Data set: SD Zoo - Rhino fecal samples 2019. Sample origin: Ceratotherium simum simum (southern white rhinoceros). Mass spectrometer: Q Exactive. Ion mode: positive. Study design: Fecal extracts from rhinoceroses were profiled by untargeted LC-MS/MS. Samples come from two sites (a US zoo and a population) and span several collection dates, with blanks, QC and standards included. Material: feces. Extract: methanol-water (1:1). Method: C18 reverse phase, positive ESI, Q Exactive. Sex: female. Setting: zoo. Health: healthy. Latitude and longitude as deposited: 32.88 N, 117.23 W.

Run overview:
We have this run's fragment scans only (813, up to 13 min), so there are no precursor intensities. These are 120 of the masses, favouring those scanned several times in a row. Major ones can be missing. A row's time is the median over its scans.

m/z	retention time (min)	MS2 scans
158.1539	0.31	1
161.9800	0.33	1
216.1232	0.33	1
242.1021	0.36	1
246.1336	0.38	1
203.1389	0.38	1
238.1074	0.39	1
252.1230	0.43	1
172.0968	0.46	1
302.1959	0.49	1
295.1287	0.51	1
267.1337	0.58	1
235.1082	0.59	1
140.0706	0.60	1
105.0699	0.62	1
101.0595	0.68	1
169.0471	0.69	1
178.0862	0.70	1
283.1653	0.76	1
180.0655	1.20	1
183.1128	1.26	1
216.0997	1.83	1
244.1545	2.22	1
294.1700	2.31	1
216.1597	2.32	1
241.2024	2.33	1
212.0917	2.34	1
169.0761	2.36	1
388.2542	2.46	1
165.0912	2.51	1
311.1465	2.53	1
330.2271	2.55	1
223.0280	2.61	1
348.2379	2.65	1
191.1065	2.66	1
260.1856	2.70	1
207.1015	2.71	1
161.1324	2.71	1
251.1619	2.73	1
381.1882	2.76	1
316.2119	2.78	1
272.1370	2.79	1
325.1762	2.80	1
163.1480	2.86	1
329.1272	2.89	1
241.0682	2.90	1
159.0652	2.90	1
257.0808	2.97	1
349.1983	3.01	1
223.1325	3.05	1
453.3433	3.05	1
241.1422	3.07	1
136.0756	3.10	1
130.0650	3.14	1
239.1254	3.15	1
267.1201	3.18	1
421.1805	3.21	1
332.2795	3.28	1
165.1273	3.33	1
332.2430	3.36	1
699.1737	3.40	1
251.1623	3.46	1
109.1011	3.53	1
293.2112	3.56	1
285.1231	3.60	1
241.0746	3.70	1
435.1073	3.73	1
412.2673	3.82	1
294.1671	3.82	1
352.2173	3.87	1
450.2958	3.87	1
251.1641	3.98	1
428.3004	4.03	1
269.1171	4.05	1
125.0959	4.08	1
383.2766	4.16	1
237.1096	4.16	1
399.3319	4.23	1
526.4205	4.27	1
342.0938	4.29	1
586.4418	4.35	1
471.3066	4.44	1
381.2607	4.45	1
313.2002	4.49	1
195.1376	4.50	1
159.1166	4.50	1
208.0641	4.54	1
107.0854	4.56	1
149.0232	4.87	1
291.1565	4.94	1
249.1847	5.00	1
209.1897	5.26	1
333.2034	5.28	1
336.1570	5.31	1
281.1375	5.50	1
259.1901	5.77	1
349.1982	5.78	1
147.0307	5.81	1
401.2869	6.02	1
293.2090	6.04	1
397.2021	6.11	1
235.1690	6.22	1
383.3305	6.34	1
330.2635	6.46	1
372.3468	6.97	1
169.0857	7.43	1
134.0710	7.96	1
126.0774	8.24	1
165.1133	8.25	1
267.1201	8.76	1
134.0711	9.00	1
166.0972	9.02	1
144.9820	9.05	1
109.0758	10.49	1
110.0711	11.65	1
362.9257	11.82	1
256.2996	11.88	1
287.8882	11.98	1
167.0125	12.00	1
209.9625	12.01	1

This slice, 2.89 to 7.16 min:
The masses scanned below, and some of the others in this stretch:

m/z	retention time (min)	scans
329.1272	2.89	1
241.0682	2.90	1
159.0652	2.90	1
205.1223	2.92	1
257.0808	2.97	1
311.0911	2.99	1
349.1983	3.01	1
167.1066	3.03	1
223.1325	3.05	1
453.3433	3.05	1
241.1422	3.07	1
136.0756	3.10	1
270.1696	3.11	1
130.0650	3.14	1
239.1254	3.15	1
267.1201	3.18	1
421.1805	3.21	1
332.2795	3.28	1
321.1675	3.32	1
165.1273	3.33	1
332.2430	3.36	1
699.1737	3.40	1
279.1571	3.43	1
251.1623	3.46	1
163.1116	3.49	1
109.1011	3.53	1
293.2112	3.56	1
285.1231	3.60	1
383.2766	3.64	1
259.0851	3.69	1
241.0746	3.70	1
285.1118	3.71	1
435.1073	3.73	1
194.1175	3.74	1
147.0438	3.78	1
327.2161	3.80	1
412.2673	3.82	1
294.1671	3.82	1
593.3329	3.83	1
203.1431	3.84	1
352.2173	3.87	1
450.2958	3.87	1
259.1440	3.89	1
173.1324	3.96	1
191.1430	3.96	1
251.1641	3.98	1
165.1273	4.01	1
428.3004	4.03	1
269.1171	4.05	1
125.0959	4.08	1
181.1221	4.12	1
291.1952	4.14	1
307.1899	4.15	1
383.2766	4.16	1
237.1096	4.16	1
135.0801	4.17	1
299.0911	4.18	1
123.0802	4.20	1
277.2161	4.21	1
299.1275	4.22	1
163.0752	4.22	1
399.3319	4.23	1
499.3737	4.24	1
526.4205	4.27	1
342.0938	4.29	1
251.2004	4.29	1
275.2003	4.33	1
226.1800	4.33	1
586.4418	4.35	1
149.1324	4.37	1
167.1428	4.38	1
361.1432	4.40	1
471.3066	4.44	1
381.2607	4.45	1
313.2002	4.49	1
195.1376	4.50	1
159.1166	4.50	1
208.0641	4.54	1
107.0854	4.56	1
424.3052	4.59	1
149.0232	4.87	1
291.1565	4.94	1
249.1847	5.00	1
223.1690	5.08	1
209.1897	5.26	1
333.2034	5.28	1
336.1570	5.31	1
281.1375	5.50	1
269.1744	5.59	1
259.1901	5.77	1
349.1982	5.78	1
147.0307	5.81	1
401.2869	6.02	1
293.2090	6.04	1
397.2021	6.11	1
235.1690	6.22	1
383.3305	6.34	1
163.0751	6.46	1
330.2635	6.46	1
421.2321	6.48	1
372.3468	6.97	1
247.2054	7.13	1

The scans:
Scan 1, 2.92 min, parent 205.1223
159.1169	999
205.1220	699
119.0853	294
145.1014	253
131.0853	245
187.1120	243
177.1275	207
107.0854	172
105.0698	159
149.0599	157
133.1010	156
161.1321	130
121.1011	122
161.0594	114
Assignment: Composition C13H17O2+; not identified further. Estimated probability 1.00.
Assigned peaks:
  205.1220 = precursor
  187.1120 = C13H15O+
  177.1275 = C12H17O+
  161.1321 = C12H17+
  161.0594 = C10H9O2+
  159.1169 = C12H15+
  149.0599 = C9H9O2+
  145.1014 = C11H13+
  133.1010 = C10H13+
  131.0853 = C10H11+
  121.1011 = C9H13+
  119.0853 = C9H11+
  107.0854 = C8H11+
  105.0698 = C8H9+

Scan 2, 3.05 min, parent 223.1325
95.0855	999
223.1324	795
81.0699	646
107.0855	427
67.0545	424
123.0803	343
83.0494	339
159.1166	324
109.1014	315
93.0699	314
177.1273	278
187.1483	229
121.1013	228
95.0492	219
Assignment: Composition C13H19O3+; not identified further. Estimated probability 1.00.
Assigned peaks:
  223.1324 = precursor
  177.1273 = C12H17O+
  159.1166 = C12H15+
  123.0803 = C8H11O+
  121.1013 = C9H13+
  109.1014 = C8H13+
  107.0855 = C8H11+
  95.0855 = C7H11+
  95.0492 = C6H7O+
  93.0699 = C7H9+
  83.0494 = C5H7O+
  81.0699 = C6H9+
  67.0545 = C5H7+

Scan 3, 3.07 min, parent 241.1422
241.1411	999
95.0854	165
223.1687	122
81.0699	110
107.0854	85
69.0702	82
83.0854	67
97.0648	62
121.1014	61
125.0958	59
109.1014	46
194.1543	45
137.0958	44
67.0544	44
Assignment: Precursor loses C6H10O4 to 95.0854. Small ions: 137.0958 C9H13O+, 125.0958 C8H13O+, 121.1014 C9H13+, 109.1014 C8H13+, 107.0854 C8H11+, 97.0648 C6H9O+, 95.0854 C7H11+, 83.0854 C6H11+, 81.0699 C6H9+, 69.0702 C5H9+, 67.0544 C5H7+. No confident formula. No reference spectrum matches.

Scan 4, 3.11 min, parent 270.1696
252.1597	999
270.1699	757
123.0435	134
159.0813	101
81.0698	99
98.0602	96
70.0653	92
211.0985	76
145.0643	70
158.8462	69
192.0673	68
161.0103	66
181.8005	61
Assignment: C14H24NO4+; most likely C14H23NO4 as [M+H]+. No structure assigned. Estimated probability 0.81.
Assigned peaks:
  270.1699 = precursor
  252.1597 = C14H22NO3+
  159.0813 = C11H11O+
  145.0643 = C10H9O+
  123.0435 = C7H7O2+
  98.0602 = C5H8NO+
  81.0698 = C6H9+
  70.0653 = C4H8N+

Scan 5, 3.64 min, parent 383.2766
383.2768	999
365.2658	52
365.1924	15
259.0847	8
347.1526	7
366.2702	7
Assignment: C20H40NaO5+; most likely C20H40O5 as [M+Na]+. No structure assigned. Estimated probability 0.98.
Assigned peaks:
  383.2768 = precursor
  365.2658 = C20H38NaO4+

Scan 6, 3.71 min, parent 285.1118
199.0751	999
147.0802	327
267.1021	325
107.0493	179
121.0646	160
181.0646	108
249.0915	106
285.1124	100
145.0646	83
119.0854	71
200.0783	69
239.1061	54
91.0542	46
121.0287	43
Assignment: Composition C17H17O4+; not identified further. Estimated probability 1.00.
Assigned peaks:
  285.1124 = precursor
  267.1021 = C17H15O3+
  249.0915 = C17H13O2+
  239.1061 = C16H15O2+
  199.0751 = C13H11O2+
  181.0646 = C13H9O+
  147.0802 = C10H11O+
  145.0646 = C10H9O+
  121.0646 = C8H9O+
  121.0287 = C7H5O2+
  119.0854 = C9H11+
  107.0493 = C7H7O+
  91.0542 = C7H7+

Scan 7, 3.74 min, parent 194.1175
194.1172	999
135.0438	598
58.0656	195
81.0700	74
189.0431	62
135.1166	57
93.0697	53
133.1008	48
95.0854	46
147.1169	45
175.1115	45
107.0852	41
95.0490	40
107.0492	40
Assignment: Composition C11H16NO2+; not identified further. Estimated probability 1.00.
Assigned peaks:
  194.1172 = precursor
  135.1166 = C10H15+
  135.0438 = C8H7O2+
  133.1008 = C10H13+
  107.0852 = C8H11+
  107.0492 = C7H7O+
  95.0854 = C7H11+
  95.0490 = C6H7O+
  93.0697 = C7H9+
  81.0700 = C6H9+
  58.0656 = C3H8N+

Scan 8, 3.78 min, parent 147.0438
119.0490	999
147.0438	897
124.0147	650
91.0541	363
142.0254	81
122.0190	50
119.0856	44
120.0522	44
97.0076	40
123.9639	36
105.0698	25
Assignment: Composition C9H7O2+; not identified further. Estimated probability 1.00.
Assigned peaks:
  147.0438 = precursor
  119.0490 = C8H7O+
  91.0541 = C7H7+

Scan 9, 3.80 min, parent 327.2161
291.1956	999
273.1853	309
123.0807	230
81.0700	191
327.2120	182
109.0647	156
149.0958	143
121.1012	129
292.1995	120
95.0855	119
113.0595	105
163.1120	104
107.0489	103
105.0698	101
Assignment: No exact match. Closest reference: FA 18:2;O3 ([M+H-H2O]+ 311.2217), shifted by +15.9949 (+O). (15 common, 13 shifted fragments) Ion formula C18H31O5+. The formula is firmer than the structure.
Assigned peaks:
  291.1956 = C18H27O3+
  273.1853 = C18H25O2+
  163.1120 = C11H15O+
  149.0958 = C10H13O+
  123.0807 = C8H11O+
  121.1012 = C9H13+
  113.0595 = C6H9O2+
  109.0647 = C7H9O+
  107.0489 = C7H7O+
  105.0698 = C8H9+
  95.0855 = C7H11+
  81.0700 = C6H9+

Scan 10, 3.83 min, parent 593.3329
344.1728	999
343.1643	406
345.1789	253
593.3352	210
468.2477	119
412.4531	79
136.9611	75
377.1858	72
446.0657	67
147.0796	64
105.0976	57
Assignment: C33H45N4O6+; most likely C33H44N4O6 as [M+H]+. No structure assigned. Estimated probability 0.95. Class: Tetrapyrroles and derivatives.
Candidates for C33H44N4O6 [M+H]+, with the chance of each:
  0.49 Urobilinogen, CCC1=C(C)C(Cc2[nH]c(Cc3[nH]c(CC4NC(=O)C(C)=C4CC)c(C)c3CCC(=O)O)c(CCC(=O)O)c2C)NC1=O
  0.04 CCC=C(C)C(CC1=NC(=Cc2[nH]c(CC3NC(=O)C(C)=C3CC)c(C)c2CCC(=O)O)C(CCC(=O)O)=C1C)NC=O
  0.47 not listed
Assigned peaks:
  593.3352 = precursor
  468.2477 = C26H34N3O5+
  377.1858 = C23H25N2O3+
  344.1728 = C19H24N2O4+•
  343.1643 = C19H23N2O4+
  147.0796 = C10H11O+

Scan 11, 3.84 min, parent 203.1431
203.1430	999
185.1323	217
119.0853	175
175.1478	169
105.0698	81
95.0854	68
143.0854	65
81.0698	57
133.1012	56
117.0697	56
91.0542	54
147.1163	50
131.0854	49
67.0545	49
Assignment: Composition C14H19O+; not identified further. Estimated probability 1.00.
Assigned peaks:
  203.1430 = precursor
  185.1323 = C14H17+
  175.1478 = C13H19+
  147.1163 = C11H15+
  143.0854 = C11H11+
  133.1012 = C10H13+
  131.0854 = C10H11+
  119.0853 = C9H11+
  117.0697 = C9H9+
  105.0698 = C8H9+
  95.0854 = C7H11+
  91.0542 = C7H7+
  81.0698 = C6H9+
  67.0545 = C5H7+

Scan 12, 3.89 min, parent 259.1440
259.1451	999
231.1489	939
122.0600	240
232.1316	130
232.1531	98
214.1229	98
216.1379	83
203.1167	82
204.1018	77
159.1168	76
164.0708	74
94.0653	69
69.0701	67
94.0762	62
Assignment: Composition C15H19N2O2+; not identified further. Estimated probability 1.00.
Assigned peaks:
  259.1451 = precursor
  231.1489 = C14H19N2O+
  216.1379 = C14H18NO+
  214.1229 = C14H16NO+
  204.1018 = C12H14NO2+
  164.0708 = C9H10NO2+
  159.1168 = C12H15+
  122.0600 = C7H8NO+
  94.0653 = C6H8N+
  69.0701 = C5H9+

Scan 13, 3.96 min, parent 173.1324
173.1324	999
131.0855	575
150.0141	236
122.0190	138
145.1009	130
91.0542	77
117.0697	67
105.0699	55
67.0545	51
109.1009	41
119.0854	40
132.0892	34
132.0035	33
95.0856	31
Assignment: Composition C13H17+; not identified further. Estimated probability 1.00.
Candidates, with the chance of each:
  0.10 4,6,7-trimethyl-1,2,3,4-tetrahydronaphthalen-1-ol, Cc1cc2c(cc1C)C(O)CCC2C as [M+H-H2O]+
  0.04 2,2,4,7-tetramethyl-1,3-dihydroinden-1-ol, Cc1ccc(C)c2c1CC(C)(C)C2O as [M+H-H2O]+
  0.03 1,1,6-Trimethyl-1,2-dihydronaphthalene, Cc1ccc2c(c1)C=CCC2(C)C as [M+H]+
  0.83 not listed
Assigned peaks:
  173.1324 = precursor
  145.1009 = C11H13+
  131.0855 = C10H11+
  119.0854 = C9H11+
  117.0697 = C9H9+
  109.1009 = C8H13+
  105.0699 = C8H9+
  95.0856 = C7H11+
  91.0542 = C7H7+
  67.0545 = C5H7+

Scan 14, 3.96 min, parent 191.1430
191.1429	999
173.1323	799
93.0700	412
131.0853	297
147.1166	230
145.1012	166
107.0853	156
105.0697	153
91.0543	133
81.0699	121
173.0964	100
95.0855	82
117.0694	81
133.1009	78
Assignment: Composition C13H19O+; not identified further. Estimated probability 1.00.
Assigned peaks:
  191.1429 = precursor
  173.1323 = C13H17+
  147.1166 = C11H15+
  145.1012 = C11H13+
  133.1009 = C10H13+
  131.0853 = C10H11+
  117.0694 = C9H9+
  107.0853 = C8H11+
  105.0697 = C8H9+
  95.0855 = C7H11+
  93.0700 = C7H9+
  91.0543 = C7H7+
  81.0699 = C6H9+

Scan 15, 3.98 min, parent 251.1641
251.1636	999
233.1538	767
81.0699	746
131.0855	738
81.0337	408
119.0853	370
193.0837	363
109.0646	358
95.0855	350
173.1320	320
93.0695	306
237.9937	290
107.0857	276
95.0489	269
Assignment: C15H23O3+; most likely C15H22O3 as [M+H]+. No structure assigned. Estimated probability 0.72.
Assigned peaks:
  251.1636 = precursor
  233.1538 = C15H21O2+
  173.1320 = C13H17+
  131.0855 = C10H11+
  119.0853 = C9H11+
  109.0646 = C7H9O+
  107.0857 = C8H11+
  95.0855 = C7H11+
  95.0489 = C6H7O+
  93.0695 = C7H9+
  81.0699 = C6H9+
  81.0337 = C5H5O+

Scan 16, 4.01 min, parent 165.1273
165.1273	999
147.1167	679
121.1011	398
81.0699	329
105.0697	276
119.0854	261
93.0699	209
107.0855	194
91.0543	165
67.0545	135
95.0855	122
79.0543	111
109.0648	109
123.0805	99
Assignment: Composition C11H17O+; not identified further. Estimated probability 1.00. Class: Organooxygen compounds.
Assigned peaks:
  165.1273 = precursor
  147.1167 = C11H15+
  123.0805 = C8H11O+
  121.1011 = C9H13+
  119.0854 = C9H11+
  109.0648 = C7H9O+
  107.0855 = C8H11+
  105.0697 = C8H9+
  95.0855 = C7H11+
  93.0699 = C7H9+
  91.0543 = C7H7+
  81.0699 = C6H9+
  79.0543 = C6H7+
  67.0545 = C5H7+

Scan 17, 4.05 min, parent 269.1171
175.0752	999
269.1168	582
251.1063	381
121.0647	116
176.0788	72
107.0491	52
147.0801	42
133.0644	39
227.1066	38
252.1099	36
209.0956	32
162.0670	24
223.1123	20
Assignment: Composition C17H17O3+; not identified further. Estimated probability 1.00.
Assigned peaks:
  269.1168 = precursor
  251.1063 = C17H15O2+
  175.0752 = C11H11O2+
  147.0801 = C10H11O+
  121.0647 = C8H9O+
  107.0491 = C7H7O+

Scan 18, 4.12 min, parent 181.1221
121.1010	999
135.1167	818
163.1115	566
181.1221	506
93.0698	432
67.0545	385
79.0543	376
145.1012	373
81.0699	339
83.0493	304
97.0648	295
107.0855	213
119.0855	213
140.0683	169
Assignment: Formula C11H16O2, ion [M+H]+. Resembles Dihydroactinidiolide (CC1(C)CCCC2(C)OC(=O)C=C12) but not peak for peak; possibly an isomer.
Assigned peaks:
  181.1221 = precursor
  163.1115 = C11H15O+
  145.1012 = C11H13+
  135.1167 = C10H15+
  121.1010 = C9H13+
  119.0855 = C9H11+
  107.0855 = C8H11+
  97.0648 = C6H9O+
  93.0698 = C7H9+
  83.0493 = C5H7O+
  81.0699 = C6H9+
  79.0543 = C6H7+
  67.0545 = C5H7+

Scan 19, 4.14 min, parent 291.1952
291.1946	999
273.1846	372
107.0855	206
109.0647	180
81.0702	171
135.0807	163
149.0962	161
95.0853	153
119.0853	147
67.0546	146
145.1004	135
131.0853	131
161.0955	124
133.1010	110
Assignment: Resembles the [M+H-2H2O]+ spectrum of FA 18:2;O3 (m/z 293.2111); the precursor differs by -H2. (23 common, 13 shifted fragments) Ion formula C18H27O3+. Treat the relationship as a lead only.
Assigned peaks:
  291.1946 = precursor
  273.1846 = C18H25O2+
  161.0955 = C11H13O+
  149.0962 = C10H13O+
  145.1004 = C11H13+
  135.0807 = C9H11O+
  133.1010 = C10H13+
  131.0853 = C10H11+
  119.0853 = C9H11+
  109.0647 = C7H9O+
  107.0855 = C8H11+
  95.0853 = C7H11+
  81.0702 = C6H9+
  67.0546 = C5H7+

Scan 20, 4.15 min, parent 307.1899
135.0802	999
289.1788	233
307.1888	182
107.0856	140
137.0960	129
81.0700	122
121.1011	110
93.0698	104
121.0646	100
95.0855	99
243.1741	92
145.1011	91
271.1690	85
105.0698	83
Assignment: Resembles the [M+H]+ spectrum of Rupestonic acid (C=C(C(=O)O)C1CCC(C)C2CC(=O)C(C)=C2C1, m/z 249.1485); the precursor differs by +C3H6O. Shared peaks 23, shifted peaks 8. So [M+H]+ of C18H26O4. Treat the relationship as a lead only.
Assigned peaks:
  307.1888 = precursor
  289.1788 = C18H25O3+
  271.1690 = C18H23O2+
  243.1741 = C17H23O+
  145.1011 = C11H13+
  137.0960 = C9H13O+
  135.0802 = C9H11O+
  121.0646 = C8H9O+
  107.0856 = C8H11+
  105.0698 = C8H9+
  95.0855 = C7H11+
  93.0698 = C7H9+
  81.0700 = C6H9+

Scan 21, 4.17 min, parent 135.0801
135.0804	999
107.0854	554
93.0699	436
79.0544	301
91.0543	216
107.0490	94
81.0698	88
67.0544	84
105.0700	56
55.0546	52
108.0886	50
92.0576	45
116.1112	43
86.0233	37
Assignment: Composition C9H11O+; not identified further. Estimated probability 1.00.
Assigned peaks:
  135.0804 = precursor
  107.0854 = C8H11+
  107.0490 = C7H7O+
  105.0700 = C8H9+
  93.0699 = C7H9+
  91.0543 = C7H7+
  81.0698 = C6H9+
  79.0544 = C6H7+
  67.0544 = C5H7+
  55.0546 = C4H7+

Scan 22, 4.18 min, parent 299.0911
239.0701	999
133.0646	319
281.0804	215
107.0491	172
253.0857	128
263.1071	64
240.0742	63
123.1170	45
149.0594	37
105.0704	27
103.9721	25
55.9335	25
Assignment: Composition C17H15O5+; not identified further. Estimated probability 1.00.
Assigned peaks:
  281.0804 = C17H13O4+
  253.0857 = C16H13O3+
  239.0701 = C15H11O3+
  133.0646 = C9H9O+
  107.0491 = C7H7O+

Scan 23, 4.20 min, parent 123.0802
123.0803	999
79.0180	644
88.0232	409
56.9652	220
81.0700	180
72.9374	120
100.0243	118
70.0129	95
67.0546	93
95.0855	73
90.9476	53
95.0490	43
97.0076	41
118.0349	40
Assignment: C8H11O+; most likely C8H10O as [M+H]+. No structure assigned. Estimated probability 0.98. Class: Benzene and substituted derivatives.
Candidates for C8H10O [M+H]+, with the chance of each:
  0.04 4-Methylbenzyl alcohol, Cc1ccc(CO)cc1
  0.04 Benzyl methyl ether, COCc1ccccc1
  0.04 1-Phenylethanol, CC(O)c1ccccc1
  0.04 2-Methylbenzyl alcohol, Cc1ccccc1CO
  0.04 2-Phenylethanol, OCCc1ccccc1
  0.80 not listed
Assigned peaks:
  123.0803 = precursor
  95.0855 = C7H11+
  95.0490 = C6H7O+
  81.0700 = C6H9+
  79.0180 = C5H3O+
  67.0546 = C5H7+

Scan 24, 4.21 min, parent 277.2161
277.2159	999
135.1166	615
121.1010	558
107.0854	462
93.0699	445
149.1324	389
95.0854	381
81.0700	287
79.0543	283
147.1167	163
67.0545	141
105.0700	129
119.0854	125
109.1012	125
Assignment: Composition C18H29O2+; not identified further. Estimated probability 1.00.
Assigned peaks:
  277.2159 = precursor
  149.1324 = C11H17+
  147.1167 = C11H15+
  135.1166 = C10H15+
  121.1010 = C9H13+
  119.0854 = C9H11+
  109.1012 = C8H13+
  107.0854 = C8H11+
  105.0700 = C8H9+
  95.0854 = C7H11+
  93.0699 = C7H9+
  81.0700 = C6H9+
  79.0543 = C6H7+
  67.0545 = C5H7+

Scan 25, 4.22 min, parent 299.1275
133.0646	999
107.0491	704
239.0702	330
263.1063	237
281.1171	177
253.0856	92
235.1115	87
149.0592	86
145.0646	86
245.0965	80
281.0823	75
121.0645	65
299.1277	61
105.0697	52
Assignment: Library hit: Enterolactone; C18H18O4; [M+H]+; O=C1OCC(Cc2cccc(O)c2)C1Cc1cccc(O)c1. Class: Lignans, neolignans and related compounds > Furanoid lignans.
Assigned peaks:
  299.1277 = precursor
  281.1171 = C18H17O3+
  263.1063 = C18H15O2+
  245.0965 = C18H13O+
  235.1115 = C17H15O+
  149.0592 = C9H9O2+
  145.0646 = C10H9O+
  133.0646 = C9H9O+
  121.0645 = C8H9O+
  107.0491 = C7H7O+ (piece *Cc1cccc(O)c1)
  105.0697 = C8H9+

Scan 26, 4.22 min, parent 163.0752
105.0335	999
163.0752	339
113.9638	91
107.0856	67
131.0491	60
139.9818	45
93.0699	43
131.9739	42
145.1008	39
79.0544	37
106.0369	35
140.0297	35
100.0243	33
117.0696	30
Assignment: Composition C10H11O2+; not identified further. Estimated probability 0.94.
Candidates, with the chance of each:
  0.05 3-hydroxypropyl benzoate, O=C(OCCCO)c1ccccc1 as [M+H-H2O]+
  0.05 Benzoylacetone, CC(=O)CC(=O)c1ccccc1 as [M+H]+
  0.04 Allyl benzoate, C=CCOC(=O)c1ccccc1 as [M+H]+
  0.86 not listed
Assigned peaks:
  163.0752 = precursor
  131.0491 = C9H7O+
  107.0856 = C8H11+
  105.0335 = C7H5O+
  93.0699 = C7H9+

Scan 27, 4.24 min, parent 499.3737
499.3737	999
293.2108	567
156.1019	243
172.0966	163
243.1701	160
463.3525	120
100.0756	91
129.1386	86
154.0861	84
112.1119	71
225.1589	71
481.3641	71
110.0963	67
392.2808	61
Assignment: Composition C27H51N2O6+; not identified further. Estimated probability 0.95. Class: Fatty Acyls.
Assigned peaks:
  499.3737 = precursor
  481.3641 = C27H49N2O5+
  463.3525 = C27H47N2O4+
  293.2108 = C18H29O3+
  243.1701 = C12H23N2O3+
  225.1589 = C12H21N2O2+
  172.0966 = C8H14NO3+
  156.1019 = C8H14NO2+
  154.0861 = C8H12NO2+
  129.1386 = C7H17N2+
  112.1119 = C7H14N+
  110.0963 = C7H12N+
  100.0756 = C5H10NO+

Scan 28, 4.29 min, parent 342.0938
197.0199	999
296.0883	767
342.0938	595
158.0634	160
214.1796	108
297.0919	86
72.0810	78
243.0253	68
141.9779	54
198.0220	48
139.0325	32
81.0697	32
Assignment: C14H20N3O3S2+; most likely C14H19N3O3S2 as [M+H]+. No structure assigned. Estimated probability 0.97. Class: Carboxylic acids and derivatives.
Candidates for C14H19N3O3S2 [M+H]+, with the chance of each:
  0.11 CCc1nc(C2=NC(C(=O)NC(C(=O)O)C(C)C)CS2)cs1 (in silico)
  0.89 not listed
Assigned peaks:
  342.0938 = precursor
  296.0883 = C13H18N3OS2+
  243.0253 = C9H11N2O2S2+
  197.0199 = C8H9N2S2+
  158.0634 = C7H12NOS+
  141.9779 = C5H4NS2+
  72.0810 = C4H10N+

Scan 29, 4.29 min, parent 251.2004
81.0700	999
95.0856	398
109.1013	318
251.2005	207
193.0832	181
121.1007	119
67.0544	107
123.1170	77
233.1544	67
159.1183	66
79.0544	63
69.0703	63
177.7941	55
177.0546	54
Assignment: Composition C16H27O2+; not identified further. Estimated probability 1.00.
Assigned peaks:
  251.2005 = precursor
  123.1170 = C9H15+
  121.1007 = C9H13+
  109.1013 = C8H13+
  95.0856 = C7H11+
  81.0700 = C6H9+
  79.0544 = C6H7+
  69.0703 = C5H9+
  67.0544 = C5H7+

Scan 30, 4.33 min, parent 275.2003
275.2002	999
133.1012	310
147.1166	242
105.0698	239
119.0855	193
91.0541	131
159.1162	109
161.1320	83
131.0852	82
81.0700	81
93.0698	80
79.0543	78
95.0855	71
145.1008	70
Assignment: Composition C18H27O2+; not identified further. Estimated probability 1.00.
Assigned peaks:
  275.2002 = precursor
  161.1320 = C12H17+
  159.1162 = C12H15+
  147.1166 = C11H15+
  145.1008 = C11H13+
  133.1012 = C10H13+
  131.0852 = C10H11+
  119.0855 = C9H11+
  105.0698 = C8H9+
  95.0855 = C7H11+
  93.0698 = C7H9+
  91.0541 = C7H7+
  81.0700 = C6H9+
  79.0543 = C6H7+

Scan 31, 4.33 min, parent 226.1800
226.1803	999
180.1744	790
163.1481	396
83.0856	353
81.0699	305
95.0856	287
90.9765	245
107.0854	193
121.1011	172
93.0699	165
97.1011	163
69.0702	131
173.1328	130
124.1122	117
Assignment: Composition C13H24NO2+; not identified further. Estimated probability 1.00.
Assigned peaks:
  226.1803 = precursor
  180.1744 = C12H22N+
  173.1328 = C13H17+
  163.1481 = C12H19+
  124.1122 = C8H14N+
  121.1011 = C9H13+
  107.0854 = C8H11+
  97.1011 = C7H13+
  95.0856 = C7H11+
  93.0699 = C7H9+
  83.0856 = C6H11+
  81.0699 = C6H9+
  69.0702 = C5H9+

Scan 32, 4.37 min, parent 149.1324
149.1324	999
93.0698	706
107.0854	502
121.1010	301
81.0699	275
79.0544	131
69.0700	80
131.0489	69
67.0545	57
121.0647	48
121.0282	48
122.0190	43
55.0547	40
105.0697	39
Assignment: Composition C11H17+; not identified further. Estimated probability 1.00.
Assigned peaks:
  149.1324 = precursor
  121.1010 = C9H13+
  107.0854 = C8H11+
  105.0697 = C8H9+
  93.0698 = C7H9+
  81.0699 = C6H9+
  79.0544 = C6H7+
  69.0700 = C5H9+
  67.0545 = C5H7+
  55.0547 = C4H7+

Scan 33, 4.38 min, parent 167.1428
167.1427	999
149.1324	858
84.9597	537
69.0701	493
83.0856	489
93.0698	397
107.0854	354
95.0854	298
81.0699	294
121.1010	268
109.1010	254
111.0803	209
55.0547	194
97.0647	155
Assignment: Composition C11H19O+; not identified further. Estimated probability 1.00.
Assigned peaks:
  167.1427 = precursor
  149.1324 = C11H17+
  121.1010 = C9H13+
  111.0803 = C7H11O+
  109.1010 = C8H13+
  107.0854 = C8H11+
  97.0647 = C6H9O+
  95.0854 = C7H11+
  93.0698 = C7H9+
  83.0856 = C6H11+
  81.0699 = C6H9+
  69.0701 = C5H9+
  55.0547 = C4H7+

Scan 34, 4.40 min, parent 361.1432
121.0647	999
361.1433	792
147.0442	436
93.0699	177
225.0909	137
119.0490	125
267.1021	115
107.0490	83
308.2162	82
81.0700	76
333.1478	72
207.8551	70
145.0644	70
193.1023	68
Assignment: Level 4: C23H21O4+.
Assigned peaks:
  361.1433 = precursor
  333.1478 = C22H21O3+
  267.1021 = C17H15O3+
  225.0909 = C15H13O2+
  147.0442 = C9H7O2+
  145.0644 = C10H9O+
  121.0647 = C8H9O+
  119.0490 = C8H7O+
  107.0490 = C7H7O+
  93.0699 = C7H9+
  81.0700 = C6H9+

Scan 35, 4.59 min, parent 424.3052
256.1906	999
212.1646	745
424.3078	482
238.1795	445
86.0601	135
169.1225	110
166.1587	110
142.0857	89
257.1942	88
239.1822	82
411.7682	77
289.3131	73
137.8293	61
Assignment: Best ion formula, uncertain: C24H42NO5+. Estimated probability 0.66.
Assigned peaks:
  424.3078 = precursor
  256.1906 = C14H26NO3+
  238.1795 = C14H24NO2+
  212.1646 = C12H22NO2+
  169.1225 = C10H17O2+
  166.1587 = C11H20N+
  142.0857 = C7H12NO2+
  86.0601 = C4H8NO+

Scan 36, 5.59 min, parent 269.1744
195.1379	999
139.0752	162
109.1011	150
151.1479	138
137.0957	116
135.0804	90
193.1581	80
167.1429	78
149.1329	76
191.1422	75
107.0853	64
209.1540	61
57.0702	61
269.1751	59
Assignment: Composition C15H25O4+; not identified further. Estimated probability 1.00.
Assigned peaks:
  269.1751 = precursor
  209.1540 = C13H21O2+
  195.1379 = C12H19O2+
  193.1581 = C13H21O+
  191.1422 = C13H19O+
  167.1429 = C11H19O+
  151.1479 = C11H19+
  149.1329 = C11H17+
  139.0752 = C8H11O2+
  137.0957 = C9H13O+
  135.0804 = C9H11O+
  109.1011 = C8H13+
  107.0853 = C8H11+
  57.0702 = C4H9+

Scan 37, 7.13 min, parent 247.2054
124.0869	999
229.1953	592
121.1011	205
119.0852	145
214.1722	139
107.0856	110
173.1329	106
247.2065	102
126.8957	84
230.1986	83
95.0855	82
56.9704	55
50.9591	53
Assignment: Precursor loses H2O to 229.1953. Small ions: 173.1329 C13H17+, 121.1011 C9H13+, 119.0852 C9H11+, 107.0856 C8H11+, 95.0855 C7H11+. No confident formula. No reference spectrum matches.

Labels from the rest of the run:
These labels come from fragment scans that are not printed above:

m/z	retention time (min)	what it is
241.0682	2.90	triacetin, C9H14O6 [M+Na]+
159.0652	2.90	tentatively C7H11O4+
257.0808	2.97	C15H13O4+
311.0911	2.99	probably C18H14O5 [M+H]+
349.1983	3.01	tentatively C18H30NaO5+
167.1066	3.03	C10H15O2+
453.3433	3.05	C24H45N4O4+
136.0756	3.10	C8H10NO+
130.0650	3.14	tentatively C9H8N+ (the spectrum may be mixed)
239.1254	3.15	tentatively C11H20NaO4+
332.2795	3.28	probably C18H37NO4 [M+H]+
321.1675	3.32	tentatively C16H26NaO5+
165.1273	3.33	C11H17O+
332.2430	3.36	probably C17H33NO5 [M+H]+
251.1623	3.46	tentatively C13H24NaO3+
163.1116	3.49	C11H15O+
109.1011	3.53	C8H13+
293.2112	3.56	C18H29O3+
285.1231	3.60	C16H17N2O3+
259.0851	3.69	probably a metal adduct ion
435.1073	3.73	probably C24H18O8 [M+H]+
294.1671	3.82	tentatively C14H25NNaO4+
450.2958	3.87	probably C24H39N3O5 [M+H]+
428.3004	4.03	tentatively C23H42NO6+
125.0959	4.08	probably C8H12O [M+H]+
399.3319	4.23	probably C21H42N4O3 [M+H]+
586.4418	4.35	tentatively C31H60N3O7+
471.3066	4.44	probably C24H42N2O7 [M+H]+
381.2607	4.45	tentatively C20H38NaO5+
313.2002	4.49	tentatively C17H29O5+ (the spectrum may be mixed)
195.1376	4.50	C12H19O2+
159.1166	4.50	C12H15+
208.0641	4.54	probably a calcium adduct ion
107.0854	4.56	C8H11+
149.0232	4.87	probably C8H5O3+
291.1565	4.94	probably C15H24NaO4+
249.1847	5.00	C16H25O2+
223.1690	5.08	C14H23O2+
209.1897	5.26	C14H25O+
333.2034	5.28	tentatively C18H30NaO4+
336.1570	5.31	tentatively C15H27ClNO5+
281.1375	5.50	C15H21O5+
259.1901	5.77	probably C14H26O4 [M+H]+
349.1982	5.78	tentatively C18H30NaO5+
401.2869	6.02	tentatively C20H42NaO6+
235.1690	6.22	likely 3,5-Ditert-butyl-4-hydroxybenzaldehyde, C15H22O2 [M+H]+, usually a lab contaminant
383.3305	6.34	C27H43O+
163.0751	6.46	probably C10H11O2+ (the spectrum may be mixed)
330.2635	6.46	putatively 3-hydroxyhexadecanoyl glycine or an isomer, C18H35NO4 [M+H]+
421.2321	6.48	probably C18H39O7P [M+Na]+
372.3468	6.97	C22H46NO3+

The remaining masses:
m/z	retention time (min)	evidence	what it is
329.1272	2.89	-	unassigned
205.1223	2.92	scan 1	C13H17O2+
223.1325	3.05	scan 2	C13H19O3+
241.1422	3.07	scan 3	unassigned
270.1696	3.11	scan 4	probably C14H23NO4 [M+H]+
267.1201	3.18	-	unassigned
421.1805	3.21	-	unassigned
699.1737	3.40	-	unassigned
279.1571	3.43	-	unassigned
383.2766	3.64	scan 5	probably C20H40O5 [M+Na]+
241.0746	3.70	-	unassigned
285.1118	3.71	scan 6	C17H17O4+
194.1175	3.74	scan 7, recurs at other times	C11H16NO2+ (perhaps background, or a peak's tail)
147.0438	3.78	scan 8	C9H7O2+
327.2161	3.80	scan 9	C18H31O5+
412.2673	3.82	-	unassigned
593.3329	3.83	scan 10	probably C33H44N4O6 [M+H]+
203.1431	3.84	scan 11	C14H19O+
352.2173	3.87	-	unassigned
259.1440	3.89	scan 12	C15H19N2O2+
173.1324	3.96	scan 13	C13H17+
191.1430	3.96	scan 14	C13H19O+
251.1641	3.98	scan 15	probably C15H22O3 [M+H]+
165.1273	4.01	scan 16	C11H17O+
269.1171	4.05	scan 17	C17H17O3+
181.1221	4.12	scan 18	tentatively Dihydroactinidiolide or an isomer, C11H16O2 [M+H]+
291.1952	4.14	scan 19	C18H27O3+
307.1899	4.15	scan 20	probably C18H26O4 [M+H]+
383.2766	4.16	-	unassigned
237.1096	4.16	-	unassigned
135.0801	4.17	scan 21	C9H11O+
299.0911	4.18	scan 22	C17H15O5+
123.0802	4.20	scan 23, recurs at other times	probably C8H10O [M+H]+ (perhaps background, or a peak's tail)
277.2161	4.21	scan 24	C18H29O2+
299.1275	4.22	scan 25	putatively Enterolactone, C18H18O4 [M+H]+
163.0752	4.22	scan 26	C10H11O2+
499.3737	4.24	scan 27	C27H51N2O6+
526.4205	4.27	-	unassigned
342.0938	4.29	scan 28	probably C14H19N3O3S2 [M+H]+
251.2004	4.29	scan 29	C16H27O2+
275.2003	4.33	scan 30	C18H27O2+
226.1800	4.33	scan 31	C13H24NO2+
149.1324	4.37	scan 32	C11H17+
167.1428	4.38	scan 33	C11H19O+
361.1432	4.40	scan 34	C23H21O4+
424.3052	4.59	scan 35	tentatively C24H42NO5+
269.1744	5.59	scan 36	C15H25O4+
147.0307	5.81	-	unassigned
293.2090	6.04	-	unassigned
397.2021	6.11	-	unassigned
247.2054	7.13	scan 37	unassigned